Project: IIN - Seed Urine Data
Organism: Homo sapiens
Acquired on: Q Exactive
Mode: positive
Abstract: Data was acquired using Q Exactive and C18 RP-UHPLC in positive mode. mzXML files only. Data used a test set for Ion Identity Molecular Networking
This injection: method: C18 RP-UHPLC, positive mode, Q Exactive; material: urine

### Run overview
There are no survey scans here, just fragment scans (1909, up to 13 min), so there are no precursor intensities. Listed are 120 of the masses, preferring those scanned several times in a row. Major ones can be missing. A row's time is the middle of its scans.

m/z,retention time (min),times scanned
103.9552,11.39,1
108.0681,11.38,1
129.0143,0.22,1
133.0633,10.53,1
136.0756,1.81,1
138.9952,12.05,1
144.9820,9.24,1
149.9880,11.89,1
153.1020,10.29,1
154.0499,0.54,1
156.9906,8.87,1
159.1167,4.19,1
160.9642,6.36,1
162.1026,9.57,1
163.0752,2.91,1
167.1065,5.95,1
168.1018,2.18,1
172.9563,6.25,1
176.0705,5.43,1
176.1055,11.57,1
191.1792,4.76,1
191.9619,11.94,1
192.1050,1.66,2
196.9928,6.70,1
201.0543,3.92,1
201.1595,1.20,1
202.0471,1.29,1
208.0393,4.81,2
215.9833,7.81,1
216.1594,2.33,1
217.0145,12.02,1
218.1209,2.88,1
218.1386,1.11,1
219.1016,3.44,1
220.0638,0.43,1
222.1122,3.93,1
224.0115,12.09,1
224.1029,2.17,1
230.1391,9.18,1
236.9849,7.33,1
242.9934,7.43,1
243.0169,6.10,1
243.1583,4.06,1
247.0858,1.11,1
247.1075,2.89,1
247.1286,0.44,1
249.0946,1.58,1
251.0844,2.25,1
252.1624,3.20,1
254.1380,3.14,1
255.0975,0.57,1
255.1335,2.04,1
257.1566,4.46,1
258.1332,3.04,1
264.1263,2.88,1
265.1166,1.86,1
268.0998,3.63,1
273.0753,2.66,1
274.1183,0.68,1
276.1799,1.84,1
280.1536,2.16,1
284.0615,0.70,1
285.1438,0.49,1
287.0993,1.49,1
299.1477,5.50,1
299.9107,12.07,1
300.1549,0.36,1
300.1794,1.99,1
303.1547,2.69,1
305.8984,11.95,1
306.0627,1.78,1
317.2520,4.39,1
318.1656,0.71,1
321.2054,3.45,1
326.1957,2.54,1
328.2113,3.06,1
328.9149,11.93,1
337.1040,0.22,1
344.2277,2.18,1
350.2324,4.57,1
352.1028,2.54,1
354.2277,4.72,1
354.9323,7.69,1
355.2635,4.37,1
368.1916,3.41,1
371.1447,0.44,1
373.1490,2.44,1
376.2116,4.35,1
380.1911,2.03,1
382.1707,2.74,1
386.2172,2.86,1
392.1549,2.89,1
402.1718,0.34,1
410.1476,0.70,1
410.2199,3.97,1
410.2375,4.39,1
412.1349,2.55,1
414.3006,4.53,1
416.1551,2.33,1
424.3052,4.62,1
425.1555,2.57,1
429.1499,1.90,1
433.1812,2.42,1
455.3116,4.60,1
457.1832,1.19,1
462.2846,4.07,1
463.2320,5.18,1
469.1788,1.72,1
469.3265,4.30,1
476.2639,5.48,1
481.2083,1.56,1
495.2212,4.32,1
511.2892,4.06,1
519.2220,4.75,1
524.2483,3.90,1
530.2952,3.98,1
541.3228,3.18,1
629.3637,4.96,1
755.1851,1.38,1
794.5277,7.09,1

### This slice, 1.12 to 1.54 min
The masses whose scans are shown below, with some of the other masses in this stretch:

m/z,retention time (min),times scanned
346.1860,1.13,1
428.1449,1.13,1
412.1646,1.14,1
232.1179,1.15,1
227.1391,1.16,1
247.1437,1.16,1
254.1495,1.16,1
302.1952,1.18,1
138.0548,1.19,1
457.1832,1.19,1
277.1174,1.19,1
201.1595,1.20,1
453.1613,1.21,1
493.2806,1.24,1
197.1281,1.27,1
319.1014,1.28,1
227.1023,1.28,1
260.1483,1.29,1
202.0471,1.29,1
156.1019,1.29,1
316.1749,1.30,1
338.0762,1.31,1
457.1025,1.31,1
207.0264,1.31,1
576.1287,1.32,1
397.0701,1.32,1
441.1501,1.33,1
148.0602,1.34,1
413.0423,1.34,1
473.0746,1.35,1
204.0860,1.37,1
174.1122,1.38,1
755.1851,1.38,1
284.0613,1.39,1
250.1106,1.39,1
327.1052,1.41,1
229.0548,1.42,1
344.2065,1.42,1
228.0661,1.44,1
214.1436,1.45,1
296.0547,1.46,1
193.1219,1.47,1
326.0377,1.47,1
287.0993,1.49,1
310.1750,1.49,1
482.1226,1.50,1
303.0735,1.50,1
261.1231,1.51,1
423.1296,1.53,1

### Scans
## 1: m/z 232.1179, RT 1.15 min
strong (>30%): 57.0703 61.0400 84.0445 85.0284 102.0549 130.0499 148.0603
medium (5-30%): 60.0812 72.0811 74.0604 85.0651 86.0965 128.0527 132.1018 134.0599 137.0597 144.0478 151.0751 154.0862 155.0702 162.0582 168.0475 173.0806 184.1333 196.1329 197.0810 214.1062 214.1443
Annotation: Ion formula C10H18NO5+; adduct and structure open. (p = 1.00). Likely class: Carboxylic acids and derivatives.
Peak assignments:
  57.0703 C4H9+
  60.0812 C3H10N+
  72.0811 C4H10N+
  74.0604 C3H8NO+
  84.0445 C4H6NO+
  85.0284 C4H5O2+
  85.0651 C5H9O+
  86.0965 C5H12N+
  102.0549 C4H8NO2+
  130.0499 C5H8NO3+
  132.1018 C6H14NO2+
  134.0599 C8H8NO+
  137.0597 C8H9O2+
  148.0603 C5H10NO4+ (loss of C5H8O)
  151.0751 C9H11O2+
  154.0862 C8H12NO2+ (loss of C2H6O3)
  155.0702 C8H11O3+ (loss of C2H7NO2)
  173.0806 C8H13O4+ (loss of C2H5NO)
  197.0810 C10H13O4+ (loss of H2O + NH3)

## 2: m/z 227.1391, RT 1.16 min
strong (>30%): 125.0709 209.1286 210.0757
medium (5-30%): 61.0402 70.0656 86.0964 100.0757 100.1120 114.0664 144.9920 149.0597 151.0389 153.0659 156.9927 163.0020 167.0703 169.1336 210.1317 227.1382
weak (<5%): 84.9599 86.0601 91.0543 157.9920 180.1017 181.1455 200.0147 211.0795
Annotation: Ion C11H19N2O3+, likely [M+H]+ of C11H18N2O3; structure open. (p = 0.91).
Peak assignments:
  70.0656 C4H8N+
  86.0601 C4H8NO+
  86.0964 C5H12N+
  100.0757 C5H10NO+
  100.1120 C6H14N+
  125.0709 C6H9N2O+
  149.0597 C9H9O2+
  153.0659 C7H9N2O2+ (loss of C4H10O)
  167.0703 C9H11O3+ (loss of C2H8N2)
  169.1336 C9H17N2O+ (loss of C2H2O2)
  209.1286 C11H17N2O2+ (loss of H2O)
  227.1382 C11H19N2O3+ (precursor)
Structure candidates for C11H18N2O3 [M+H]+, most likely first:
  cyclo(2-Hydroxy-Pro-Leu), CC(C)CC1NC(=O)C2(O)CCCN2C1=O: 0.07
  Cyclo-(L-Pro-4-OH-Leu), CC(C)(O)CC1NC(=O)C2CCCN2C1=O: 0.06
  something else: 0.87

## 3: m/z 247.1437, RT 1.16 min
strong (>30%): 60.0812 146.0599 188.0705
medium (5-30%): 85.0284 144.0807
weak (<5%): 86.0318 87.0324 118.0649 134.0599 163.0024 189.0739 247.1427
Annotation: Hypaphorine, C14H18N2O2, [M+H]+, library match (level 2). SMILES [nH]1cc(CC(C(=O)[O-])[N+](C)(C)C)c2ccccc12. Compound class: Organic acids and derivatives / Carboxylic acids and derivatives.
Peak assignments:
  60.0812 C3H10N+ protonated trimethylamine
  118.0649 C8H8N+ (piece *c1c[nH]c2ccccc12)
  144.0807 C10H10N+
  146.0599 C9H8NO+
  188.0705 C11H10NO2+ (loss of C3H9N)
  247.1427 C14H19N2O2+ (precursor)

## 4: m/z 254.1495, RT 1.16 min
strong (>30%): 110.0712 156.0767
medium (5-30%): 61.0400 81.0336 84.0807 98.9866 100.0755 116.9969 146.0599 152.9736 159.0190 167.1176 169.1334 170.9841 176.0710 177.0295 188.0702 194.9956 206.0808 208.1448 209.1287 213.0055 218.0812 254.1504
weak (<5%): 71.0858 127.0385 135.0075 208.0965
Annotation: [M+H]+ of C12H19N3O3; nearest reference CCCCCC(=O)NC(Cc1c[nH]cn1)C(=O)O, or a close isomer.
Peak assignments:
  71.0858 C5H11+
  84.0807 C5H10N+
  100.0755 C5H10NO+
  110.0712 C5H8N3+
  156.0767 C6H10N3O2+ (loss of C6H10O)
  167.1176 C9H15N2O+ (loss of C3H5NO2)
  169.1334 C9H17N2O+ (loss of C3H3NO2)
  208.0965 C11H14NO3+ (loss of CH6N2)
  208.1448 C11H18N3O+ (loss of CH2O2)
  209.1287 C11H17N2O2+ (loss of CH3NO)
  254.1504 C12H20N3O3+ (precursor)

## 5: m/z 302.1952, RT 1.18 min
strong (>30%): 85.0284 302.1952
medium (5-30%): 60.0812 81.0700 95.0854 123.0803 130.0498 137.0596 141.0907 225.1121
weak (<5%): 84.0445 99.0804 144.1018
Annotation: Level 3: CAR 8:1;O | C15H27NO5 | [M+H]+.
Peak assignments:
  60.0812 C3H10N+
  81.0700 C6H9+
  85.0284 C4H5O2+
  95.0854 C7H11+
  99.0804 C6H11O+
  123.0803 C8H11O+
  130.0498 C5H8NO3+
  137.0596 C8H9O2+
  141.0907 C8H13O2+
  225.1121 C12H17O4+
  302.1952 C15H28NO5+ (precursor)

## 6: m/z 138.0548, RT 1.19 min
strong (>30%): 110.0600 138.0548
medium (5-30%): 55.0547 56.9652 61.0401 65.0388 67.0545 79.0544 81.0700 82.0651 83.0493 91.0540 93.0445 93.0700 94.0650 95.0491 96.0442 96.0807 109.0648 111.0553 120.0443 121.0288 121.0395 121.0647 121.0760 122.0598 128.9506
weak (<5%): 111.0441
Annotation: Ion formula C7H8NO2+; adduct and structure open. (p = 0.98).
Peak assignments:
  55.0547 C4H7+ (loss of C3HNO2)
  65.0388 C5H5+ (loss of C2H3NO2)
  67.0545 C5H7+ (loss of C2HNO2)
  79.0544 C6H7+ (loss of CHNO2)
  82.0651 C5H8N+ (loss of C2O2)
  83.0493 C5H7O+ (loss of C2HNO)
  94.0650 C6H8N+ (loss of CO2)
  95.0491 C6H7O+ (loss of HNCO)
  96.0442 C5H6NO+ (loss of C2H2O)
  110.0600 C6H8NO+ (loss of CO)
  111.0441 C6H7O2+ (loss of HCN)
  120.0443 C7H6NO+ (loss of H2O)
  121.0288 C7H5O2+ (loss of NH3)
  138.0548 C7H8NO2+ (precursor)

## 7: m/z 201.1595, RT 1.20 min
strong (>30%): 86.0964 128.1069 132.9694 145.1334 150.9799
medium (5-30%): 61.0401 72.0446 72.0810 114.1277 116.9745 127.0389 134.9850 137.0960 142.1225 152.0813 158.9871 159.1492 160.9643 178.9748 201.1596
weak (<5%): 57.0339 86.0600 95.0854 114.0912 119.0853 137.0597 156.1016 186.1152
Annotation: Ion C10H21N2O2+, likely [M+H]+ of C10H20N2O2; structure open. (p = 0.92). Likely class: Carboxylic acids and derivatives.
Peak assignments:
  72.0446 C3H6NO+
  72.0810 C4H10N+
  86.0964 C5H12N+
  95.0854 C7H11+
  114.0912 C6H12NO+ (loss of C4H9NO)
  114.1277 C7H16N+ (loss of C3H5NO2)
  128.1069 C7H14NO+ (loss of C3H7NO)
  137.0960 C9H13O+
  142.1225 C8H16NO+ (loss of C2H5NO)
  145.1334 C7H17N2O+ (loss of C3H4O)
  156.1016 C8H14NO2+ (loss of C2H7N)
  159.1492 C8H19N2O+ (loss of C2H2O)
  201.1596 C10H21N2O2+ (precursor)

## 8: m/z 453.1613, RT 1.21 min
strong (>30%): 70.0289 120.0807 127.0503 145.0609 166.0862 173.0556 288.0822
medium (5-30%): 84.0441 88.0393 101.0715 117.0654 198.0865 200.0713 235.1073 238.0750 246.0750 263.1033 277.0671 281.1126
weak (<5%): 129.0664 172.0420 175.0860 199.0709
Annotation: Ion C19H25N4O9+, likely [M+H]+ of C19H24N4O9; structure open. (p = 0.97). Likely class: Polypeptides.
Peak assignments:
  70.0289 C3H4NO+
  84.0441 C4H6NO+
  88.0393 C3H6NO2+
  101.0715 C4H9N2O+
  117.0654 C4H9N2O2+
  120.0807 C8H10N+
  127.0503 C5H7N2O2+
  129.0664 C5H9N2O2+
  145.0609 C5H9N2O3+
  166.0862 C9H12NO2+
  173.0556 C6H9N2O4+
  175.0860 C10H11N2O+
  198.0865 C8H12N3O3+
  199.0709 C8H11N2O4+
  200.0713 C12H10NO2+
  235.1073 C12H15N2O3+
  263.1033 C13H15N2O4+
  277.0671 C9H13N2O8+
  281.1126 C13H17N2O5+
  288.0822 C10H14N3O7+
Structure candidates for C19H24N4O9 [M+H]+, most likely first:
  NC(CC(=O)O)C(=O)NCC(=O)NC(CC(=O)O)C(=O)NC(Cc1ccccc1)C(=O)O (in silico): 0.13
  NC(CC(=O)O)C(=O)NCC(=O)NC(CC(=O)NC(Cc1ccccc1)C(=O)O)C(=O)O (in silico): 0.03
  something else: 0.84

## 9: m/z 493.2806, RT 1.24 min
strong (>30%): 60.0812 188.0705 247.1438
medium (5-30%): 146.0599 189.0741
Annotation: Comes out with scan 3, and together they fit one molecule, C14H18N2O2, as [M+H]+ there and [2M+H]+ here. The ion is then C28H37N4O4+.
Peak assignments:
  60.0812 C3H10N+
  146.0599 C9H8NO+
  188.0705 C11H10NO2+
  247.1438 C14H19N2O2+

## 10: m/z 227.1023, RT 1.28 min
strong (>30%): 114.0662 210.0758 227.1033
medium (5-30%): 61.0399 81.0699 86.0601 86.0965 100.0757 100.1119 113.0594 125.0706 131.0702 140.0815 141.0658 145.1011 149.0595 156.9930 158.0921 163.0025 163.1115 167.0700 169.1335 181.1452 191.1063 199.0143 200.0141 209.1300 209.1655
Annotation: Best ion formula, uncertain: C10H15N2O4+. (p = 0.86).
Peak assignments:
  81.0699 C6H9+
  86.0601 C4H8NO+
  86.0965 C5H12N+
  100.0757 C5H10NO+
  113.0594 C6H9O2+
  125.0706 C6H9N2O+
  131.0702 C6H11O3+ (loss of C4H4N2O)
  141.0658 C6H9N2O2+ (loss of C4H6O2)
  149.0595 C9H9O2+ (loss of CH6N2O2)
  167.0700 C9H11O3+ (loss of CH4N2O)
  210.0758 C10H12NO4+ (loss of NH3)
  227.1033 C10H15N2O4+ (precursor)
Structure candidates for C10H14N2O4 [M+H]+, most likely first:
  Porphobilinogen, NCc1[nH]cc(CCC(=O)O)c1CC(=O)O: 0.26
  something else: 0.74

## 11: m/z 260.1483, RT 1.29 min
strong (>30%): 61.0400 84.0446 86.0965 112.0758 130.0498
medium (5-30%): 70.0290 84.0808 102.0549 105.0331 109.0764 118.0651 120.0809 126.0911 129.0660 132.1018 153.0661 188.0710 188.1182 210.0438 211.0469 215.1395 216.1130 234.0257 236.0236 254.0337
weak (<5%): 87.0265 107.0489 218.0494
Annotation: Ion C12H22NO5+, likely [M+H]+ of C12H21NO5; structure open. (p = 0.97). Likely class: Carboxylic acids and derivatives.
Peak assignments:
  70.0290 C3H4NO+
  84.0446 C4H6NO+
  84.0808 C5H10N+
  86.0965 C5H12N+
  102.0549 C4H8NO2+
  105.0331 C7H5O+
  107.0489 C7H7O+
  112.0758 C6H10NO+
  118.0651 C8H8N+
  120.0809 C8H10N+
  126.0911 C7H12NO+
  130.0498 C5H8NO3+
  132.1018 C6H14NO2+

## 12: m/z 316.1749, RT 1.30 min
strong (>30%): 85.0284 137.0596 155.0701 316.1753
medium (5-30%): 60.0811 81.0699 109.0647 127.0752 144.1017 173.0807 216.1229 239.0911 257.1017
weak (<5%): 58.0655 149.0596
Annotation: Lipid: CAR 8:2;O2 (C15H25NO6, [M+H]+).
Peak assignments:
  60.0811 C3H10N+
  81.0699 C6H9+
  85.0284 C4H5O2+
  109.0647 C7H9O+
  127.0752 C7H11O2+
  137.0596 C8H9O2+
  144.1017 C7H14NO2+
  155.0701 C8H11O3+
  173.0807 C8H13O4+
  216.1229 C10H18NO4+
  239.0911 C12H15O5+
  257.1017 C12H17O6+ (loss of C3H9N)
  316.1753 C15H26NO6+ (precursor)

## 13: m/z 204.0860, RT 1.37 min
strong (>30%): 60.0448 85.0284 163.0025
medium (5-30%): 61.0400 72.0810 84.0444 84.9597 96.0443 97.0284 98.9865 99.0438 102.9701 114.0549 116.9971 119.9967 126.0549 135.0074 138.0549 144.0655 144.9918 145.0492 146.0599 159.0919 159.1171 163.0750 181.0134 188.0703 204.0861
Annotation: Ion formula C8H14NO5+; adduct and structure open. (p = 0.98).
Peak assignments:
  60.0448 C2H6NO+
  72.0810 C4H10N+
  84.0444 C4H6NO+
  85.0284 C4H5O2+
  96.0443 C5H6NO+
  97.0284 C5H5O2+
  99.0438 C5H7O2+
  114.0549 C5H8NO2+ (loss of C3H6O3)
  126.0549 C6H8NO2+ (loss of C2H6O3)
  138.0549 C7H8NO2+
  144.0655 C6H10NO3+ (loss of C2H4O2)
  145.0492 C6H9O4+ (loss of C2H5NO)
  204.0861 C8H14NO5+ (precursor)
Structure candidates for C8H13NO5 [M+H]+, most likely first:
  CC1=NC2C(O1)OC(CO)C(O)C2O: 0.15
  CC(=O)NC1=C(O)C(O)C(CO)OC1: 0.03
  something else: 0.82

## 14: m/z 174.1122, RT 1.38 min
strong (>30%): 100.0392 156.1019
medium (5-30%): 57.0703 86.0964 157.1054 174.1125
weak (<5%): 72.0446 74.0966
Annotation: Ion C8H16NO3+, likely [M+H]+ of C8H15NO3; structure open. (p = 0.99).
Peak assignments:
  57.0703 C4H9+
  72.0446 C3H6NO+
  86.0964 C5H12N+ (loss of C3H4O3)
  100.0392 C4H6NO2+ (loss of C4H10O)
  156.1019 C8H14NO2+ (loss of H2O)
  174.1125 C8H16NO3+ (precursor)
Structure candidates for C8H15NO3 [M+H]+, most likely first:
  4-(butylamino)-4-oxobutanoic acid, CCCCNC(=O)CCC(=O)O: 0.10
  something else: 0.90

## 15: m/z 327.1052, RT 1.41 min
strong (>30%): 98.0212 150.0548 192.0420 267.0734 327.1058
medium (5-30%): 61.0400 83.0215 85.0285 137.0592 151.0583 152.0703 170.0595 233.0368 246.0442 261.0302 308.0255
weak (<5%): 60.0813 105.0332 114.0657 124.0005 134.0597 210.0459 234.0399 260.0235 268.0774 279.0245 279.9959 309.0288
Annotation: Reads as calcium adduct ion (CaC13H23N2O3S+). (p = 0.55)

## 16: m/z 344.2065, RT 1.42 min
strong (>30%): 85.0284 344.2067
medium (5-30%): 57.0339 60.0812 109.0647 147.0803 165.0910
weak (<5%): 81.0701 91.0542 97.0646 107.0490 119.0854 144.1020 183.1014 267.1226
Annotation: Lipid: CAR 10:2;O2 (C17H29NO6, [M+H]+). Only the carbons, unsaturation and extra oxygens of the chain are known.
Peak assignments:
  57.0339 C3H5O+
  60.0812 C3H10N+
  85.0284 C4H5O2+
  109.0647 C7H9O+
  119.0854 C9H11+
  144.1020 C7H14NO2+
  147.0803 C10H11O+
  165.0910 C10H13O2+
  344.2067 C17H30NO6+ (precursor)

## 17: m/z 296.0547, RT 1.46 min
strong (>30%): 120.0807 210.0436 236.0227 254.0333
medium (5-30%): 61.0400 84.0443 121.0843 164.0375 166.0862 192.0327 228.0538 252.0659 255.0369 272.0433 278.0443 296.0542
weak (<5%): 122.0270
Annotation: Reads as metal adduct ion. (p = 0.50)

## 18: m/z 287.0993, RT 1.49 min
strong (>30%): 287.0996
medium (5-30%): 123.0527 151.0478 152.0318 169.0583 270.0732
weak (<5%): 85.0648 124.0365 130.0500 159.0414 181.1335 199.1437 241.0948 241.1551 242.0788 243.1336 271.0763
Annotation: [M+Na]+, C13H16N2O4, NC(=O)CCC(NC(=O)Cc1ccccc1)C(=O)O, Phenylacetylglutamine [level 2]. Belongs to Carboxylic acids and derivatives.
Peak assignments:
  123.0527 C4H8N2NaO+
  151.0478 C5H8N2NaO2+
  152.0318 C5H7NNaO3+
  169.0583 C5H10N2NaO3+
  270.0732 C13H13NNaO4+ (loss of NH3)
  287.0996 C13H16N2NaO4+ (precursor)

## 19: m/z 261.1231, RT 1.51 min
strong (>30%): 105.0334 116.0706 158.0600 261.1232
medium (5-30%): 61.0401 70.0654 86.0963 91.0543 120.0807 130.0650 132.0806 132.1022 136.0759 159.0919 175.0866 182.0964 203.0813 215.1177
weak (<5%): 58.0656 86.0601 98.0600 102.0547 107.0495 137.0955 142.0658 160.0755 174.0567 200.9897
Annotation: Ion formula C14H17N2O3+; adduct and structure open. (p = 0.95).
Peak assignments:
  58.0656 C3H8N+
  70.0654 C4H8N+
  86.0601 C4H8NO+
  86.0963 C5H12N+
  91.0543 C7H7+
  98.0600 C5H8NO+
  102.0547 C4H8NO2+
  105.0334 C7H5O+
  107.0495 C7H7O+
  116.0706 C5H10NO2+
  120.0807 C8H10N+
  130.0650 C9H8N+
  132.0806 C9H10N+
  136.0759 C8H10NO+
  137.0955 C9H13O+
  142.0658 C10H8N+
  158.0600 C10H8NO+
  159.0919 C10H11N2+
  160.0755 C10H10NO+
  175.0866 C10H11N2O+ (loss of C4H6O2)
  182.0964 C13H12N+ (loss of CH5NO3)
  203.0813 C11H11N2O2+ (loss of C3H6O)
  215.1177 C13H15N2O+ (loss of CH2O2)
  261.1232 C14H17N2O3+ (precursor)

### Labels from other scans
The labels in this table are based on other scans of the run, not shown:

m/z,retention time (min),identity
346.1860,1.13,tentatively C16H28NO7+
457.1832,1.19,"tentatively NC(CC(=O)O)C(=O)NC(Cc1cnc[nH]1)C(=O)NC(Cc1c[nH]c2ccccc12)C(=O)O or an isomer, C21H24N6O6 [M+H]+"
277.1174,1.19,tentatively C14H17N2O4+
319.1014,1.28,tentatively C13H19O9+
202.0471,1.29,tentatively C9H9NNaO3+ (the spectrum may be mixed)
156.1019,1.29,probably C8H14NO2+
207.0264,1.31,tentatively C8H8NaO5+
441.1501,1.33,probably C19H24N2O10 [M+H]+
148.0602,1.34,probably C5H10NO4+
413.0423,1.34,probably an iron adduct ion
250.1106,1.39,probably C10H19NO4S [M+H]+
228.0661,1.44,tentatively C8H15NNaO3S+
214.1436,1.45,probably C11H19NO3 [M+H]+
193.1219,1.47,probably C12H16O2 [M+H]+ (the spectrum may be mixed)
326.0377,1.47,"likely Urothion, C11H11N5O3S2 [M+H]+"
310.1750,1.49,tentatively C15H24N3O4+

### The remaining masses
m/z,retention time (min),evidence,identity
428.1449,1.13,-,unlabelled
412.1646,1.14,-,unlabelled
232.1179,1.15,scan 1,C10H18NO5+
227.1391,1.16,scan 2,probably C11H18N2O3 [M+H]+
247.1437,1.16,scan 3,"putatively Hypaphorine, C14H18N2O2 [M+H]+"
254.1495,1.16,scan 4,"tentatively CCCCCC(=O)NC(Cc1c[nH]cn1)C(=O)O or an isomer, C12H19N3O3 [M+H]+"
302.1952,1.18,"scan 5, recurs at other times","CAR 8:1;O, C15H27NO5 [M+H]+ (perhaps background, or a peak's tail)"
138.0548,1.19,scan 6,C7H8NO2+
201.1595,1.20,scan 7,probably C10H20N2O2 [M+H]+
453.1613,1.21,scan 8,probably C19H24N4O9 [M+H]+
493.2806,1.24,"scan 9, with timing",probably [2M+H]+ of the molecule that gives 247.1437 (putatively Hypaphorine)
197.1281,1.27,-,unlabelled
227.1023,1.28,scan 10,tentatively C10H15N2O4+
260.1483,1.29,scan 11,probably C12H21NO5 [M+H]+
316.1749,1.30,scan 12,"CAR 8:2;O2, C15H25NO6 [M+H]+"
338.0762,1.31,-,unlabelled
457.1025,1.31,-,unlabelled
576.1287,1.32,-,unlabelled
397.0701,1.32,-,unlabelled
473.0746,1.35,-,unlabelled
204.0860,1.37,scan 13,C8H14NO5+
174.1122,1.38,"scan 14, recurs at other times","probably C8H15NO3 [M+H]+ (perhaps background, or a peak's tail)"
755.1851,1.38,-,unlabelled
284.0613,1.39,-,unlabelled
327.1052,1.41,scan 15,probably a calcium adduct ion
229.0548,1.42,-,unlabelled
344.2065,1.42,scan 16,"CAR 10:2;O2, C17H29NO6 [M+H]+"
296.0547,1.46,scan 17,probably a metal adduct ion
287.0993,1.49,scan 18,"putatively Phenylacetylglutamine, C13H16N2O4 [M+Na]+"
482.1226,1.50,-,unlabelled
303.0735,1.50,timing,probably [M+K]+ of the molecule that gives 287.0993 (putatively Phenylacetylglutamine)
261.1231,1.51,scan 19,C14H17N2O3+
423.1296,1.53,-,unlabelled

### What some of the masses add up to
- At 1.16 min, 2 masses probably come from one molecule, putatively Hypaphorine (C14H18N2O2): 247.1437 [M+H]+ and 493.2806 [2M+H]+.
- At 1.49 min, 2 masses probably come from one molecule, putatively Phenylacetylglutamine (C13H16N2O4): 287.0993 [M+Na]+ and 303.0735 [M+K]+.